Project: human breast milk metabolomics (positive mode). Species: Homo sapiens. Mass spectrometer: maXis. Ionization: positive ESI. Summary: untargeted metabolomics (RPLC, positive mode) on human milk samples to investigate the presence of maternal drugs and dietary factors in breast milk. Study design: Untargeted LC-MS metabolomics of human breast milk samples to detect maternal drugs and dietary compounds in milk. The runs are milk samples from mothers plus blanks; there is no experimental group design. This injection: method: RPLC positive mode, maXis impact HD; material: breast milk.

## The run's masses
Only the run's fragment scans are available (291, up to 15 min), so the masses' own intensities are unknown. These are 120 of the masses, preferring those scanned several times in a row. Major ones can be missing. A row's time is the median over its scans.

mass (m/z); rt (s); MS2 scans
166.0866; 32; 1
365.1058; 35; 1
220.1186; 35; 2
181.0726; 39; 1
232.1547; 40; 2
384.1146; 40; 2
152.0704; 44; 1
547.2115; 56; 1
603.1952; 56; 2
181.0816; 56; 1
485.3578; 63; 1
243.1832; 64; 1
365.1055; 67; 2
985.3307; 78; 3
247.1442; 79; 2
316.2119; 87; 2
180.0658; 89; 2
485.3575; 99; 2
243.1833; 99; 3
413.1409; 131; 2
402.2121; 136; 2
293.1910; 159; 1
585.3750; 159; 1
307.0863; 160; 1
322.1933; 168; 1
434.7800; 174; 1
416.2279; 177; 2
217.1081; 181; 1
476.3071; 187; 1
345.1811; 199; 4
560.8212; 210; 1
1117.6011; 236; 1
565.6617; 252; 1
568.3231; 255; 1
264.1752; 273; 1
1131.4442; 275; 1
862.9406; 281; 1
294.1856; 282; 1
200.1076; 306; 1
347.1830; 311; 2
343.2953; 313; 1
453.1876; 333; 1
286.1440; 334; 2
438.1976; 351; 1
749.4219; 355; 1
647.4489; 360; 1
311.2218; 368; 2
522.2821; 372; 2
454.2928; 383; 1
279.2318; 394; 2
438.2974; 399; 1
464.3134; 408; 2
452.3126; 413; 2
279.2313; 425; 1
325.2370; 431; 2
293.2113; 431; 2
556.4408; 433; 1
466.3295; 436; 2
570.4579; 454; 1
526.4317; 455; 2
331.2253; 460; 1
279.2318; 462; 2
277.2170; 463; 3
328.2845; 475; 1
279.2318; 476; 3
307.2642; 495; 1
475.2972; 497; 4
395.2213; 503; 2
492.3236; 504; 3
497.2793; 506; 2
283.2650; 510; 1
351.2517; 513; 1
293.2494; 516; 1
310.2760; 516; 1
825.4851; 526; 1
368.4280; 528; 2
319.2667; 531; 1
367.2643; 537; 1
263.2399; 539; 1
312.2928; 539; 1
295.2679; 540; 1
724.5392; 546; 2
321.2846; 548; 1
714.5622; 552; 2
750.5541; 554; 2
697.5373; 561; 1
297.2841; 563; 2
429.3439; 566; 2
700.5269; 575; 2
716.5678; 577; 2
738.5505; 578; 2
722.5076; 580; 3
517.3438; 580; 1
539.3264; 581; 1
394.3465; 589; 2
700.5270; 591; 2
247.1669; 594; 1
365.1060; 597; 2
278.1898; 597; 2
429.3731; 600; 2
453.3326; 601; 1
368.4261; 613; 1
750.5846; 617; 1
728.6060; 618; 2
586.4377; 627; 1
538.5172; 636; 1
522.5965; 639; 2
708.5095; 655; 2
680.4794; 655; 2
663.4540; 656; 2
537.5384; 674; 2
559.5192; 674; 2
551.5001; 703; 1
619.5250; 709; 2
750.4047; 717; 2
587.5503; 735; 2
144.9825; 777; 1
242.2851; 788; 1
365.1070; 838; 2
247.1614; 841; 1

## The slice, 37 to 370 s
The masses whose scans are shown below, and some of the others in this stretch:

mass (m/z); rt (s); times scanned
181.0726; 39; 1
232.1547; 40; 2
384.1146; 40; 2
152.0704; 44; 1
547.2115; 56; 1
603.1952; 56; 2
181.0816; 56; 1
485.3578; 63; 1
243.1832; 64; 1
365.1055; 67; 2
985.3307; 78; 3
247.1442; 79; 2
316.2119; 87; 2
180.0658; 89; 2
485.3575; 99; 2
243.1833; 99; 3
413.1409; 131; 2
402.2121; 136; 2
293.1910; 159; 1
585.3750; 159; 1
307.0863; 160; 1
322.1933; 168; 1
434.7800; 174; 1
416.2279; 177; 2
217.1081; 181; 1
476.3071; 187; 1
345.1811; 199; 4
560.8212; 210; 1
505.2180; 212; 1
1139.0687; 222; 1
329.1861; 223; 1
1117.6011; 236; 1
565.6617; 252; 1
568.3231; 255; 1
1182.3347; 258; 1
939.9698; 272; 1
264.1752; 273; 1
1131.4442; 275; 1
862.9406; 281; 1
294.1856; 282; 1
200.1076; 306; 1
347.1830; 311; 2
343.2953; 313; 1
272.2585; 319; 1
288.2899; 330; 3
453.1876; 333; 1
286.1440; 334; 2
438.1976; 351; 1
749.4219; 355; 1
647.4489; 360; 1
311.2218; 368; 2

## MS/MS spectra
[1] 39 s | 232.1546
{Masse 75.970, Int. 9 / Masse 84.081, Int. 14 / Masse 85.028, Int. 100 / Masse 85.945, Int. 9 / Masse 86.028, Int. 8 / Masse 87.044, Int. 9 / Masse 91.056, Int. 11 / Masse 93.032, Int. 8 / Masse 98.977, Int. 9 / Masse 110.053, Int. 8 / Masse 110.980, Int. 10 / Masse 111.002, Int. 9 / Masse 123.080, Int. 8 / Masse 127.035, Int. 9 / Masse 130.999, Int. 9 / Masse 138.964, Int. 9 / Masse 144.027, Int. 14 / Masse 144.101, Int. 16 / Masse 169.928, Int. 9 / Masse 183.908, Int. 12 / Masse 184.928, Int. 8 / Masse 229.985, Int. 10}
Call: The ion is C11H22NO4+. (p = 0.95).
Fragment ions:
84.081 C5H10N+ (C6H12O4 lost)
85.028 C4H5O2+ (C7H17NO2 lost)
87.044 C4H7O2+ (C7H15NO2 lost)
91.056 C7H7+
123.080 C8H11O+

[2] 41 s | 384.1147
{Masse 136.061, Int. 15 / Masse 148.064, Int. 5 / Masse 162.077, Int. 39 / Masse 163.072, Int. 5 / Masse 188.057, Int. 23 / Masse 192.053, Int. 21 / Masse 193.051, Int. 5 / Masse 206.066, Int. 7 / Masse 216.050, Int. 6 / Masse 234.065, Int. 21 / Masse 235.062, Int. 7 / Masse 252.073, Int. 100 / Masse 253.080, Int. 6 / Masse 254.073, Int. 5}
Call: [M+H]+ of C14H17N5O8. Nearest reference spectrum S-N6-succinyladenosine, O=C(O)CC(Nc1ncnc2c1ncn2C1OC(CO)C(O)C1O)C(=O)O; the fit is partial, so an isomer is as likely.
Fragment ions:
192.053 C7H6N5O2+ (C7H12O6 lost)
252.073 C9H10N5O4+ (C5H8O4 lost)

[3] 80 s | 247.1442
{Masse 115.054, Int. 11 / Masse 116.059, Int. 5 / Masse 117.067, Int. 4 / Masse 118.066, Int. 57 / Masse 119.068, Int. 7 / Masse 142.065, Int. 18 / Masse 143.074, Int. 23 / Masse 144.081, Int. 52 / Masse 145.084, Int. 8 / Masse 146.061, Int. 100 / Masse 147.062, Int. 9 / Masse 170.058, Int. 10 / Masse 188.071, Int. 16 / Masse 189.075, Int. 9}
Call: The ion is C14H19N2O2+. (p = 1.00).
Fragment ions:
115.054 C9H7+ (C5H12N2O2 lost)
117.067 C4H9N2O2+ (C10H10 lost)
118.066 C8H8N+ (C6H11NO2 lost)
142.065 C10H8N+ (C4H11NO2 lost)
144.081 C10H10N+ (C4H9NO2 lost)
146.061 C9H8NO+ (C5H11NO lost)
188.071 C11H10NO2+ (C3H9N lost)

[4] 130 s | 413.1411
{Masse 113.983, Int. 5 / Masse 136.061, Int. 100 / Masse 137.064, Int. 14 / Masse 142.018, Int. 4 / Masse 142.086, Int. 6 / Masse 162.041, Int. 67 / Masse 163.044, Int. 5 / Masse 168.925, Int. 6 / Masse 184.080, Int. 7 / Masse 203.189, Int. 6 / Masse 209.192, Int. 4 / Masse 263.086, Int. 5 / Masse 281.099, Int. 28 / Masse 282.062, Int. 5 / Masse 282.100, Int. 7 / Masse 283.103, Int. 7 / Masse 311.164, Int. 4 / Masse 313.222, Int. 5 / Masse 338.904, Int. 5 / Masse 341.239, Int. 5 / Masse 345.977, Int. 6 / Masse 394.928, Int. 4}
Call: Level 3: C15H20N6O8 | [M+H]+ | N6-Threonylcarbamoyladenosine or isomer | CC(O)C(NC(=O)Nc1ncnc2c1ncn2C1OC(CO)C(O)C1O)C(=O)O.
Fragment ions:
281.099 C10H13N6O4+ (C5H8O4 lost)

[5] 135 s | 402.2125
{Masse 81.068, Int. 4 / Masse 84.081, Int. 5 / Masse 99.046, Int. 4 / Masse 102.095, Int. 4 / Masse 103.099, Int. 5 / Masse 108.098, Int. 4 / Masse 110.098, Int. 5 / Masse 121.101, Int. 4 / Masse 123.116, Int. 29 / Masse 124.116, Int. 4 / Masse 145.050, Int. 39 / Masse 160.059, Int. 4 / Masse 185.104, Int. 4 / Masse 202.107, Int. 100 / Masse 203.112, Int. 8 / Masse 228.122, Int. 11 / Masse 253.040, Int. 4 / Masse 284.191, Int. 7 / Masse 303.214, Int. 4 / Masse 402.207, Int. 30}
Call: C19H32NO8+; most likely C19H31NO8 as [M+H]+. No structure assigned. (p = 0.93).
Structure candidates for C19H31NO8 [M+H]+, most likely first:
CC1(C)CC(OC(=O)CCC(=O)O)CC(C)(C)N1CCOC(=O)CCC(=O)O (in silico) 0.22
other 0.78
Fragment ions:
81.068 C6H9+
84.081 C5H10N+
99.046 C5H7O2+
110.098 C7H12N+
121.101 C9H13+
123.116 C9H15+
145.050 C6H9O4+
202.107 C9H16NO4+
228.122 C11H18NO4+ (C8H14O4 lost)

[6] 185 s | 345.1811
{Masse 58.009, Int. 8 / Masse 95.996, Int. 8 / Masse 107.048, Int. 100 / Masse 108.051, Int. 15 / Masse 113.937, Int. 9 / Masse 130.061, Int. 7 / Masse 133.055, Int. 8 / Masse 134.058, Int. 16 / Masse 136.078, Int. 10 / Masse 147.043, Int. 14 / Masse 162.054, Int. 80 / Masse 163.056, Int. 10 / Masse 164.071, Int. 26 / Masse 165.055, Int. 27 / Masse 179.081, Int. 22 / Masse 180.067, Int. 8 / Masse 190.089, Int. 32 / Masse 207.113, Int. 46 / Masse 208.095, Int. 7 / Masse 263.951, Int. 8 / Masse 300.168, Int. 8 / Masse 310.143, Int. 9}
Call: [M+H]+ of C19H24N2O4; best candidate, uncertain: CC(CCc1ccc(O)cc1)NCC(O)c1ccc(O)c(C(N)=O)c1. (p = 0.66).
Structure candidates for C19H24N2O4 [M+H]+, most likely first:
CC(CCc1ccc(O)cc1)NCC(O)c1ccc(O)c(C(N)=O)c1 0.66
other 0.34
Fragment ions:
107.048 C7H7O+
147.043 C9H7O2+ (C10H18N2O2 lost)
162.054 C9H8NO2+ (C10H17NO2 lost)
164.071 C9H10NO2+ (C10H15NO2 lost)
165.055 C9H9O3+ (C10H16N2O lost)
179.081 C9H11N2O2+ (C10H14O2 lost)
180.067 C9H10NO3+ (C10H15NO lost)
207.113 C11H15N2O2+ (C8H10O2 lost)
310.143 C19H20NO3+ (H2O + NH3 lost)

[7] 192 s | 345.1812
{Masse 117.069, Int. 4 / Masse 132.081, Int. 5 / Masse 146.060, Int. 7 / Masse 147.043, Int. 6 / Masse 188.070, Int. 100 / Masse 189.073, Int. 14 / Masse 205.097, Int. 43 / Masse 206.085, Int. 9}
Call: The ion is C19H25N2O4+. (p = 0.95).
Fragment ions:
117.069 C9H9+
132.081 C9H10N+
146.060 C9H8NO+ (C10H17NO3 lost)
147.043 C9H7O2+ (C10H18N2O2 lost)
188.070 C11H10NO2+ (C8H15NO2 lost)
205.097 C11H13N2O2+ (C8H12O2 lost)

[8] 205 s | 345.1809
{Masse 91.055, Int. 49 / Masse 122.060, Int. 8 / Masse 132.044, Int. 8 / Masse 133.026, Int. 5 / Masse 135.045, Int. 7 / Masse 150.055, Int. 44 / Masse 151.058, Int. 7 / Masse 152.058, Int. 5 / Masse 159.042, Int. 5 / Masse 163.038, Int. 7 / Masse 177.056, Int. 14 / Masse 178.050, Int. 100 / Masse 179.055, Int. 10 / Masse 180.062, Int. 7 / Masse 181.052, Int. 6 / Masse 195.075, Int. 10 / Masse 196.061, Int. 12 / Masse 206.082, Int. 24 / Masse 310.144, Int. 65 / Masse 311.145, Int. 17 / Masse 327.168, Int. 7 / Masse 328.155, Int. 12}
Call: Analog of labetalol (CC(CCc1ccccc1)NCC(O)c1ccc(O)c(C(N)=O)c1); mass difference +15.9949, +O. Likely C19H24N2O4, observed as [M+H]+. Suggests an extra oxygen (hydroxylated or oxidized form). The formula is firmer than the structure.
Fragment ions:
91.055 C7H7+
122.060 C7H8NO+
132.044 C8H6NO+
133.026 C3H5N2O4+
135.045 C8H7O2+
150.055 C8H8NO2+ (C11H17NO2 lost)
163.038 C9H7O3+ (C10H18N2O lost)
178.050 C9H8NO3+ (C10H17NO lost)
195.075 C9H11N2O3+ (C10H14O lost)
196.061 C9H10NO4+ (C10H15N lost)
206.082 C11H12NO3+ (C8H13NO lost)
310.144 C19H20NO3+ (H2O + NH3 lost)
327.168 C19H23N2O3+ (H2O lost)

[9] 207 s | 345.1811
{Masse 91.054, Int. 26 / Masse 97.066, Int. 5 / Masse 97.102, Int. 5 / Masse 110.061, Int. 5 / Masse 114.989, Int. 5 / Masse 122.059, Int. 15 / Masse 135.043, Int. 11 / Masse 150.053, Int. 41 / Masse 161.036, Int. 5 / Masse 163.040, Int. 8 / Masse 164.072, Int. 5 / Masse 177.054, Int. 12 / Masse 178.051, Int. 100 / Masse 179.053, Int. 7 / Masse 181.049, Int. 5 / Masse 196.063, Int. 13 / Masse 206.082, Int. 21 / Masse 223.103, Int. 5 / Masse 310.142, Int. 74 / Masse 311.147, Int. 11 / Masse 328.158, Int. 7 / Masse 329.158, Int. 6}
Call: C19H25N2O4+; most likely C19H24N2O4 as [M+H]+. No structure assigned. (p = 0.96). Likely class: Benzene and substituted derivatives.
Structure candidates for C19H24N2O4 [M+H]+, most likely first:
CC(CCc1ccccc1)NCC(O)c1cc(O)c(O)c(C(N)=O)c1 0.43
CC(CCc1ccccc1)NCC(O)c1ccc(O)c(C(N)=O)c1O (in silico) 0.06
other 0.51
Fragment ions:
91.054 C7H7+
97.066 C6H9O+
97.102 C7H13+
110.061 C6H8NO+
122.059 C7H8NO+
161.036 C8H5N2O2+ (C11H20O2 lost)
163.040 C9H7O3+ (C10H18N2O lost)
164.072 C9H10NO2+ (C10H15NO2 lost)
177.054 C10H9O3+ (C9H16N2O lost)
178.051 C9H8NO3+ (C10H17NO lost)
181.049 C9H9O4+ (C10H16N2 lost)
206.082 C11H12NO3+ (C8H13NO lost)
310.142 C19H20NO3+ (H2O + NH3 lost)
328.158 C19H22NO4+ (NH3 lost)

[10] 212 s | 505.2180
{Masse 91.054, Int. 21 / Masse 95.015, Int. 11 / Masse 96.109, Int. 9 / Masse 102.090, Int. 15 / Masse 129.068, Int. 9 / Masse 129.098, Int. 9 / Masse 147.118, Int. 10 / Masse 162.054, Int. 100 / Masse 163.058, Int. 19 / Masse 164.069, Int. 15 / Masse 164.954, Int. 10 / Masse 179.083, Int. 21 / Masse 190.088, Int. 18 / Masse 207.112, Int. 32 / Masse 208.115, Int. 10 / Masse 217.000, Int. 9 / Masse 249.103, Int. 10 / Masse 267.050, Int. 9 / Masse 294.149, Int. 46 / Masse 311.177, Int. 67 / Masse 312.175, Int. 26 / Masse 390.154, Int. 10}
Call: C25H33N2O9+; most likely C25H32N2O9 as [M+H]+. No structure assigned. (p = 0.93).
Structure candidates for C25H32N2O9 [M+H]+, most likely first:
CC(CCc1ccccc1)NCC(OC1OC(C(=O)O)C(O)C(O)C1O)c1ccc(O)c(C(N)=O)c1 0.45
CC(CCc1ccccc1)NCC(O)c1ccc(OC2OC(C(=O)O)C(O)C(O)C2O)c(C(N)=O)c1 (in silico) 0.08
other 0.47
Fragment ions:
91.054 C7H7+
147.118 C11H15+
162.054 C9H8NO2+
179.083 C9H11N2O2+
190.088 C11H12NO2+
207.112 C11H15N2O2+
217.000 C7H5O8+
249.103 C16H13N2O+
267.050 C12H11O7+
294.149 C19H20NO2+
312.175 C23H22N+
390.154 C20H24NO7+ (C5H9NO2 lost)

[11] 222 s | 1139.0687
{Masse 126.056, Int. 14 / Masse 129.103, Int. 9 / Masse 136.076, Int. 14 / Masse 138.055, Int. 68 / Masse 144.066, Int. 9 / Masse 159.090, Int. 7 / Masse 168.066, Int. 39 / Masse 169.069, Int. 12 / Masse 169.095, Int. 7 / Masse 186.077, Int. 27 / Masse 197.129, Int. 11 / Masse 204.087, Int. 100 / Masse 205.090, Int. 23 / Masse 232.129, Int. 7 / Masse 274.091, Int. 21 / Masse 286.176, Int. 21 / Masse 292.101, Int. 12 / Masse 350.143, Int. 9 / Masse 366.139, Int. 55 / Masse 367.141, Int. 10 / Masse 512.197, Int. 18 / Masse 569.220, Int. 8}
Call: Fragments with one fitting formula: 144.066 C6H10NO3+. No confident formula. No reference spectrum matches.

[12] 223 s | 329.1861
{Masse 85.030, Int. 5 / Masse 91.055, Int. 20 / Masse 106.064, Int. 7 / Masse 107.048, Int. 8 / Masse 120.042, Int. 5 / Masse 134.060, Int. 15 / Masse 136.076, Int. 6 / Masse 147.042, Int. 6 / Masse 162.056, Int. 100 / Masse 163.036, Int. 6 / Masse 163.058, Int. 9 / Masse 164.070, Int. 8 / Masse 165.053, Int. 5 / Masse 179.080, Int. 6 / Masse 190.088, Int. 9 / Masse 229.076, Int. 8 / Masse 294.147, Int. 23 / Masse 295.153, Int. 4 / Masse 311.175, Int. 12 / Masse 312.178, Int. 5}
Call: Level 3: C19H24N2O3 | [M+H]+ | labetalol or isomer | CC(CCc1ccccc1)NCC(O)c1ccc(O)c(C(N)=O)c1.
Fragment ions:
91.055 C7H7+
106.064 C7H8N+
107.048 C7H7O+
134.060 C8H8NO+ (C11H17NO2 lost)
136.076 C8H10NO+ (C11H15NO2 lost)
162.056 C9H8NO2+ (C10H17NO lost)
164.070 C9H10NO2+ (C10H15NO lost)
179.080 C9H11N2O2+ (C10H14O lost)
190.088 C11H12NO2+ (C8H13NO lost)
294.147 C19H20NO2+ (H2O + NH3 lost)
311.175 C19H23N2O2+ (H2O lost)

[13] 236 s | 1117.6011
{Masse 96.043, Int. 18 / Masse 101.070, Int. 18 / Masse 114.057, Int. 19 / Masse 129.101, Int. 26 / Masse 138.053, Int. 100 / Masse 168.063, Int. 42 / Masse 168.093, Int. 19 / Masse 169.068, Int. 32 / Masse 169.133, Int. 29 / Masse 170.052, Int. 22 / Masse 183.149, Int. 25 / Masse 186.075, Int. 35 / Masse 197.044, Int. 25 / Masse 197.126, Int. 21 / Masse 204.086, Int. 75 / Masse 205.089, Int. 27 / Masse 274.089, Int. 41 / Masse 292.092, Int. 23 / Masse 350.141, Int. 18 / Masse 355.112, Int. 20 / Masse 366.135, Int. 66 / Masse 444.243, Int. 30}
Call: Fragments with one fitting formula: 114.057 C5H8NO2+, 101.070 C4H9N2O+. No confident formula. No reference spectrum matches.

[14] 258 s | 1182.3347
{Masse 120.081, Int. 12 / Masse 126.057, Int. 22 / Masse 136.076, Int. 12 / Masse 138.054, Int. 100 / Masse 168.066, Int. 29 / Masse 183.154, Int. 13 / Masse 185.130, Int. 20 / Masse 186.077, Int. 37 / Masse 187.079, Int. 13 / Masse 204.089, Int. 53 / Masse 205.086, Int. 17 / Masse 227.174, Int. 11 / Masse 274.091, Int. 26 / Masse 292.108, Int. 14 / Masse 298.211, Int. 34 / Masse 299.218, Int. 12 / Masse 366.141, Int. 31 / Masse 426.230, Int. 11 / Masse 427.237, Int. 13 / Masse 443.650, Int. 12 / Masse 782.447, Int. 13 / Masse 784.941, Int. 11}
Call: Fragments with one fitting formula: 126.057 C6H8NO2+. No confident formula. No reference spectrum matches.

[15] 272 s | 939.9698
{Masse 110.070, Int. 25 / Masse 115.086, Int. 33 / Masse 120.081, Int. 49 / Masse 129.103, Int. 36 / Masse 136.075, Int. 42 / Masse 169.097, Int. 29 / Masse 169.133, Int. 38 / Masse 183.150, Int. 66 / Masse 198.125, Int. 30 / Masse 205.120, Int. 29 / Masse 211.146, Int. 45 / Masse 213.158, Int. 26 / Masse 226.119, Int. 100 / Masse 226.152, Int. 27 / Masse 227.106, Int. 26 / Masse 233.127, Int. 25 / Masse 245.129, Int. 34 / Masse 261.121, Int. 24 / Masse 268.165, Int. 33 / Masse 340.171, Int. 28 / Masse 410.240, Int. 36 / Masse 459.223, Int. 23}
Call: Fragments with one fitting formula: 115.086 C5H11N2O+. No confident formula. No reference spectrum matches.

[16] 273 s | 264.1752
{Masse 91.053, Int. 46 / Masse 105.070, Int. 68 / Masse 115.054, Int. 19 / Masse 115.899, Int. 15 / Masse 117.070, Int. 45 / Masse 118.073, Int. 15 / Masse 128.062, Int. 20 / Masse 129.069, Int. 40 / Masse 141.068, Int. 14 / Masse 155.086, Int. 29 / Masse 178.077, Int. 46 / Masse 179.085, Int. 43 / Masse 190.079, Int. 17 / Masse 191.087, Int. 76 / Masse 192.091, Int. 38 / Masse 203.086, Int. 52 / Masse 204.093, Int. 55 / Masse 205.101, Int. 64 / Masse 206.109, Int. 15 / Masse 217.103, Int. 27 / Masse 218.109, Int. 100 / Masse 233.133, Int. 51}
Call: Level 3: C19H21N | [M+H]+ | Nortriptyline or isomer | CNCCC=C1c2ccccc2CCc2ccccc21.
Fragment ions:
91.053 C7H7+ (C12H15N lost)
105.070 C8H9+ (C11H13N lost)
115.054 C9H7+ (C10H15N lost)
117.070 C9H9+ (C10H13N lost)
129.069 C10H9+ (C9H13N lost)
155.086 C12H11+ (C7H11N lost)
179.085 C14H11+ (C5H11N lost)
191.087 C15H11+ (C4H11N lost)
205.101 C16H13+ (C3H9N lost)
233.133 C18H17+ (CH5N lost)

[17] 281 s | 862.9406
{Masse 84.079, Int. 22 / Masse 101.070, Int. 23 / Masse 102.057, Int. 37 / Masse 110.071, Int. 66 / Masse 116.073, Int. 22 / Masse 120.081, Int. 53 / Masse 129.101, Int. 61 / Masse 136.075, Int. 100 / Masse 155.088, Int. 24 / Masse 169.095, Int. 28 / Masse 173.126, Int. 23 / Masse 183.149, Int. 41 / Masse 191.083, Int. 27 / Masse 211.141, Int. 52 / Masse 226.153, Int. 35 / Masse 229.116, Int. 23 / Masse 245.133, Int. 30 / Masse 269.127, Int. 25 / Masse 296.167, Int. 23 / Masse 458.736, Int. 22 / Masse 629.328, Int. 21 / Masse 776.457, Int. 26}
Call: Fragments with one fitting formula: 120.081 C8H10N+, 102.057 C4H8NO2+, 101.070 C4H9N2O+. Often a marker: 120.081 (phenylalanine immonium); isomers are possible. No confident formula. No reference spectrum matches.

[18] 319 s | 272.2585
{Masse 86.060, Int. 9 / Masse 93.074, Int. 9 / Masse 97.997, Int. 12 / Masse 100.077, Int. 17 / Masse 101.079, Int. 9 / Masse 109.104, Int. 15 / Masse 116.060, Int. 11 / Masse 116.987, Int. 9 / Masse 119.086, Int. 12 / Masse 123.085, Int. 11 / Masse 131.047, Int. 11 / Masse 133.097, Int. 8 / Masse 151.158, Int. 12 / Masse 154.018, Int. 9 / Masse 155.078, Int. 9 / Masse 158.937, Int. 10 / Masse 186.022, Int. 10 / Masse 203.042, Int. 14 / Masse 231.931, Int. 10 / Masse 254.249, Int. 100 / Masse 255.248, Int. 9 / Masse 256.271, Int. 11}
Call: The ion is C16H34NO2+. (p = 0.98).
Fragment ions:
86.060 C4H8NO+ (C12H26O lost)
100.077 C5H10NO+ (C11H24O lost)
119.086 C9H11+
254.249 C16H32NO+ (H2O lost)

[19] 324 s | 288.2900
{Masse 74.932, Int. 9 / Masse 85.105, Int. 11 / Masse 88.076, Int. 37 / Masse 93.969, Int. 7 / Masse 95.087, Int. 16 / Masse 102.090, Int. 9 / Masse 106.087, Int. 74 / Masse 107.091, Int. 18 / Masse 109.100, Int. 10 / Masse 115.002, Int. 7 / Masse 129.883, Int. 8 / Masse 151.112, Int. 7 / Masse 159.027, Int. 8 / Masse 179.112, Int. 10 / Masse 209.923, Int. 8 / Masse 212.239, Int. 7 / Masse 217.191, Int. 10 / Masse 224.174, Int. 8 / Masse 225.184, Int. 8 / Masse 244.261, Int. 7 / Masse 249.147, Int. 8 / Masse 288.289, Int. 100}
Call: The ion is C17H38NO2+. (p = 0.92).
Fragment ions:
95.087 C7H11+
109.100 C8H13+
212.239 C14H30N+ (C3H8O2 lost)
288.289 C17H38NO2+ precursor

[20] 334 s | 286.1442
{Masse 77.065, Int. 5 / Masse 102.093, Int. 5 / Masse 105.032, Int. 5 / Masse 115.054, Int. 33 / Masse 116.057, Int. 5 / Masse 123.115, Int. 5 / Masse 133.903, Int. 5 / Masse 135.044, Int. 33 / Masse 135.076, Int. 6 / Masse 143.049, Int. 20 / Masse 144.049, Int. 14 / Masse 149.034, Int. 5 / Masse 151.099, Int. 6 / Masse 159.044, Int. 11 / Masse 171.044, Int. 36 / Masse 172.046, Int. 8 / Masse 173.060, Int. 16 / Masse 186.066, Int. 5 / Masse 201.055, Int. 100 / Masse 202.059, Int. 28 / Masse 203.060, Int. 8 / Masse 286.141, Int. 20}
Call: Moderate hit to Piperine, O=C(C=CC=Cc1ccc2c(c1)OCO2)N1CCCCC1; C17H19NO3 as [M+H]+. The formula is firmer than the structure.
Fragment ions:
105.032 C7H5O+ (C10H15NO2 lost)
115.054 C9H7+ (C8H13NO3 lost)
135.044 C8H7O2+ (C9H13NO lost)
143.049 C10H7O+ (C7H13NO2 lost)
159.044 C10H7O2+ (C7H13NO lost)
171.044 C11H7O2+ (C6H13NO lost)
173.060 C11H9O2+ (C6H11NO lost)
201.055 C12H9O3+ (C5H11N lost)
286.141 C17H20NO3+ precursor

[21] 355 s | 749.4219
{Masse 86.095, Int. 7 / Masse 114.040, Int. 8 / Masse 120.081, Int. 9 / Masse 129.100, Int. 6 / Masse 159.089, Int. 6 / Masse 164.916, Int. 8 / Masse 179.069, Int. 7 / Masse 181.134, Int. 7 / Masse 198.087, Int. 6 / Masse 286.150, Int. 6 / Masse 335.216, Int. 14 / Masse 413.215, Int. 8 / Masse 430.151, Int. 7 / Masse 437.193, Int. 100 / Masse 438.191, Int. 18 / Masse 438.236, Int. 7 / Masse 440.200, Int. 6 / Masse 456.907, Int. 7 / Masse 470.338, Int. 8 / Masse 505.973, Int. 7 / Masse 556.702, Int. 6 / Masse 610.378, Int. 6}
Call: Fragments with one fitting formula: 120.081 C8H10N+. No confident formula. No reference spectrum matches.

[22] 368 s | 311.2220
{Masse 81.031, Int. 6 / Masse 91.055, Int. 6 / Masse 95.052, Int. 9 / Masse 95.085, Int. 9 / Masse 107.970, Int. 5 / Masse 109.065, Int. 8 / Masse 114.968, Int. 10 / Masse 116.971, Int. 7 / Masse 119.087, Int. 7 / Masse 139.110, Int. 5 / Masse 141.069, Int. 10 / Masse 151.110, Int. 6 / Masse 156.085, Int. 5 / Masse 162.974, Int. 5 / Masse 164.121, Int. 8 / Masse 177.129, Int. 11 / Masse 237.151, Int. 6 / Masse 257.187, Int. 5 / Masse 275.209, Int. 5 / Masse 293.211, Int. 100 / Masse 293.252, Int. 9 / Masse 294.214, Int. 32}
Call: The ion is C18H31O4+. (p = 0.90).
Fragment ions:
91.055 C7H7+
95.085 C7H11+
109.065 C7H9O+
119.087 C9H11+ (C9H20O4 lost)
141.069 C11H9+
177.129 C12H17O+ (C6H14O3 lost)
237.151 C14H21O3+ (C4H10O lost)
293.211 C18H29O3+ (H2O lost)

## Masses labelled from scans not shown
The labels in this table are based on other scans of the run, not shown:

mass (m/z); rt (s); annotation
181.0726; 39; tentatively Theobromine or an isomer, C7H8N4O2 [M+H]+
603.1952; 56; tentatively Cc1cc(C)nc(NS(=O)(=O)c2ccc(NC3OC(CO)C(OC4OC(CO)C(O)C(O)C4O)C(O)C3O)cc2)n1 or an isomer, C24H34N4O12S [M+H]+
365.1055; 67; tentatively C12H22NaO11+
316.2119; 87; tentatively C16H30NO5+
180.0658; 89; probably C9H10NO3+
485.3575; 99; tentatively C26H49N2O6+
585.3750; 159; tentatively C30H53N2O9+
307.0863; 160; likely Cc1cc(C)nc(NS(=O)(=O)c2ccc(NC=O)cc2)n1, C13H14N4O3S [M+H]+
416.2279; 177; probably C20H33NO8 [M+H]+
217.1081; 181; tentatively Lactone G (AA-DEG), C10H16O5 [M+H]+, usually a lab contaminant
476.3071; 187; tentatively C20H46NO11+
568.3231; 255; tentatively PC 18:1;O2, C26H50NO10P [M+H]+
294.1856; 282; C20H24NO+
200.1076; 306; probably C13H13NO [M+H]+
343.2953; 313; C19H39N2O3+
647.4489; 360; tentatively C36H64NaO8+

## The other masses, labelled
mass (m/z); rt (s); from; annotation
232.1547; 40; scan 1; C11H22NO4+
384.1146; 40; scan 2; tentatively S-N6-succinyladenosine or an isomer, C14H17N5O8 [M+H]+
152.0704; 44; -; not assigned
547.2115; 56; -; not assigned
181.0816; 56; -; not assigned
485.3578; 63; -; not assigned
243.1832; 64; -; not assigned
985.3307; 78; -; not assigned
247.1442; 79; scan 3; C14H19N2O2+
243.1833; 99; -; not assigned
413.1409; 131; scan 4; tentatively N6-Threonylcarbamoyladenosine or an isomer, C15H20N6O8 [M+H]+
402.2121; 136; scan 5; probably C19H31NO8 [M+H]+
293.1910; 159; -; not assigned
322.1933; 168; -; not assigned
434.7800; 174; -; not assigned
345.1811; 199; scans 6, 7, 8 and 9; tentatively CC(CCc1ccc(O)cc1)NCC(O)c1ccc(O)c(C(N)=O)c1, C19H24N2O4 [M+H]+
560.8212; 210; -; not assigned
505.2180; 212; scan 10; probably C25H32N2O9 [M+H]+
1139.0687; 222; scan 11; not assigned
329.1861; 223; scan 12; tentatively labetalol or an isomer, C19H24N2O3 [M+H]+
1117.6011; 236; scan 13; not assigned
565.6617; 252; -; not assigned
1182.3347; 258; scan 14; not assigned
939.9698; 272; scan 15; not assigned
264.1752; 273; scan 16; tentatively Nortriptyline or an isomer, C19H21N [M+H]+
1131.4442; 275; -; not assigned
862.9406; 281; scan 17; not assigned
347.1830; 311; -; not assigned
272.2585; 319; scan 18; C16H34NO2+
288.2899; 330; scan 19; C17H38NO2+
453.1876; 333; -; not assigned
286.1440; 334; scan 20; tentatively Piperine or an isomer, C17H19NO3 [M+H]+
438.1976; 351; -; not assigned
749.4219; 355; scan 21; not assigned
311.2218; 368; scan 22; C18H31O4+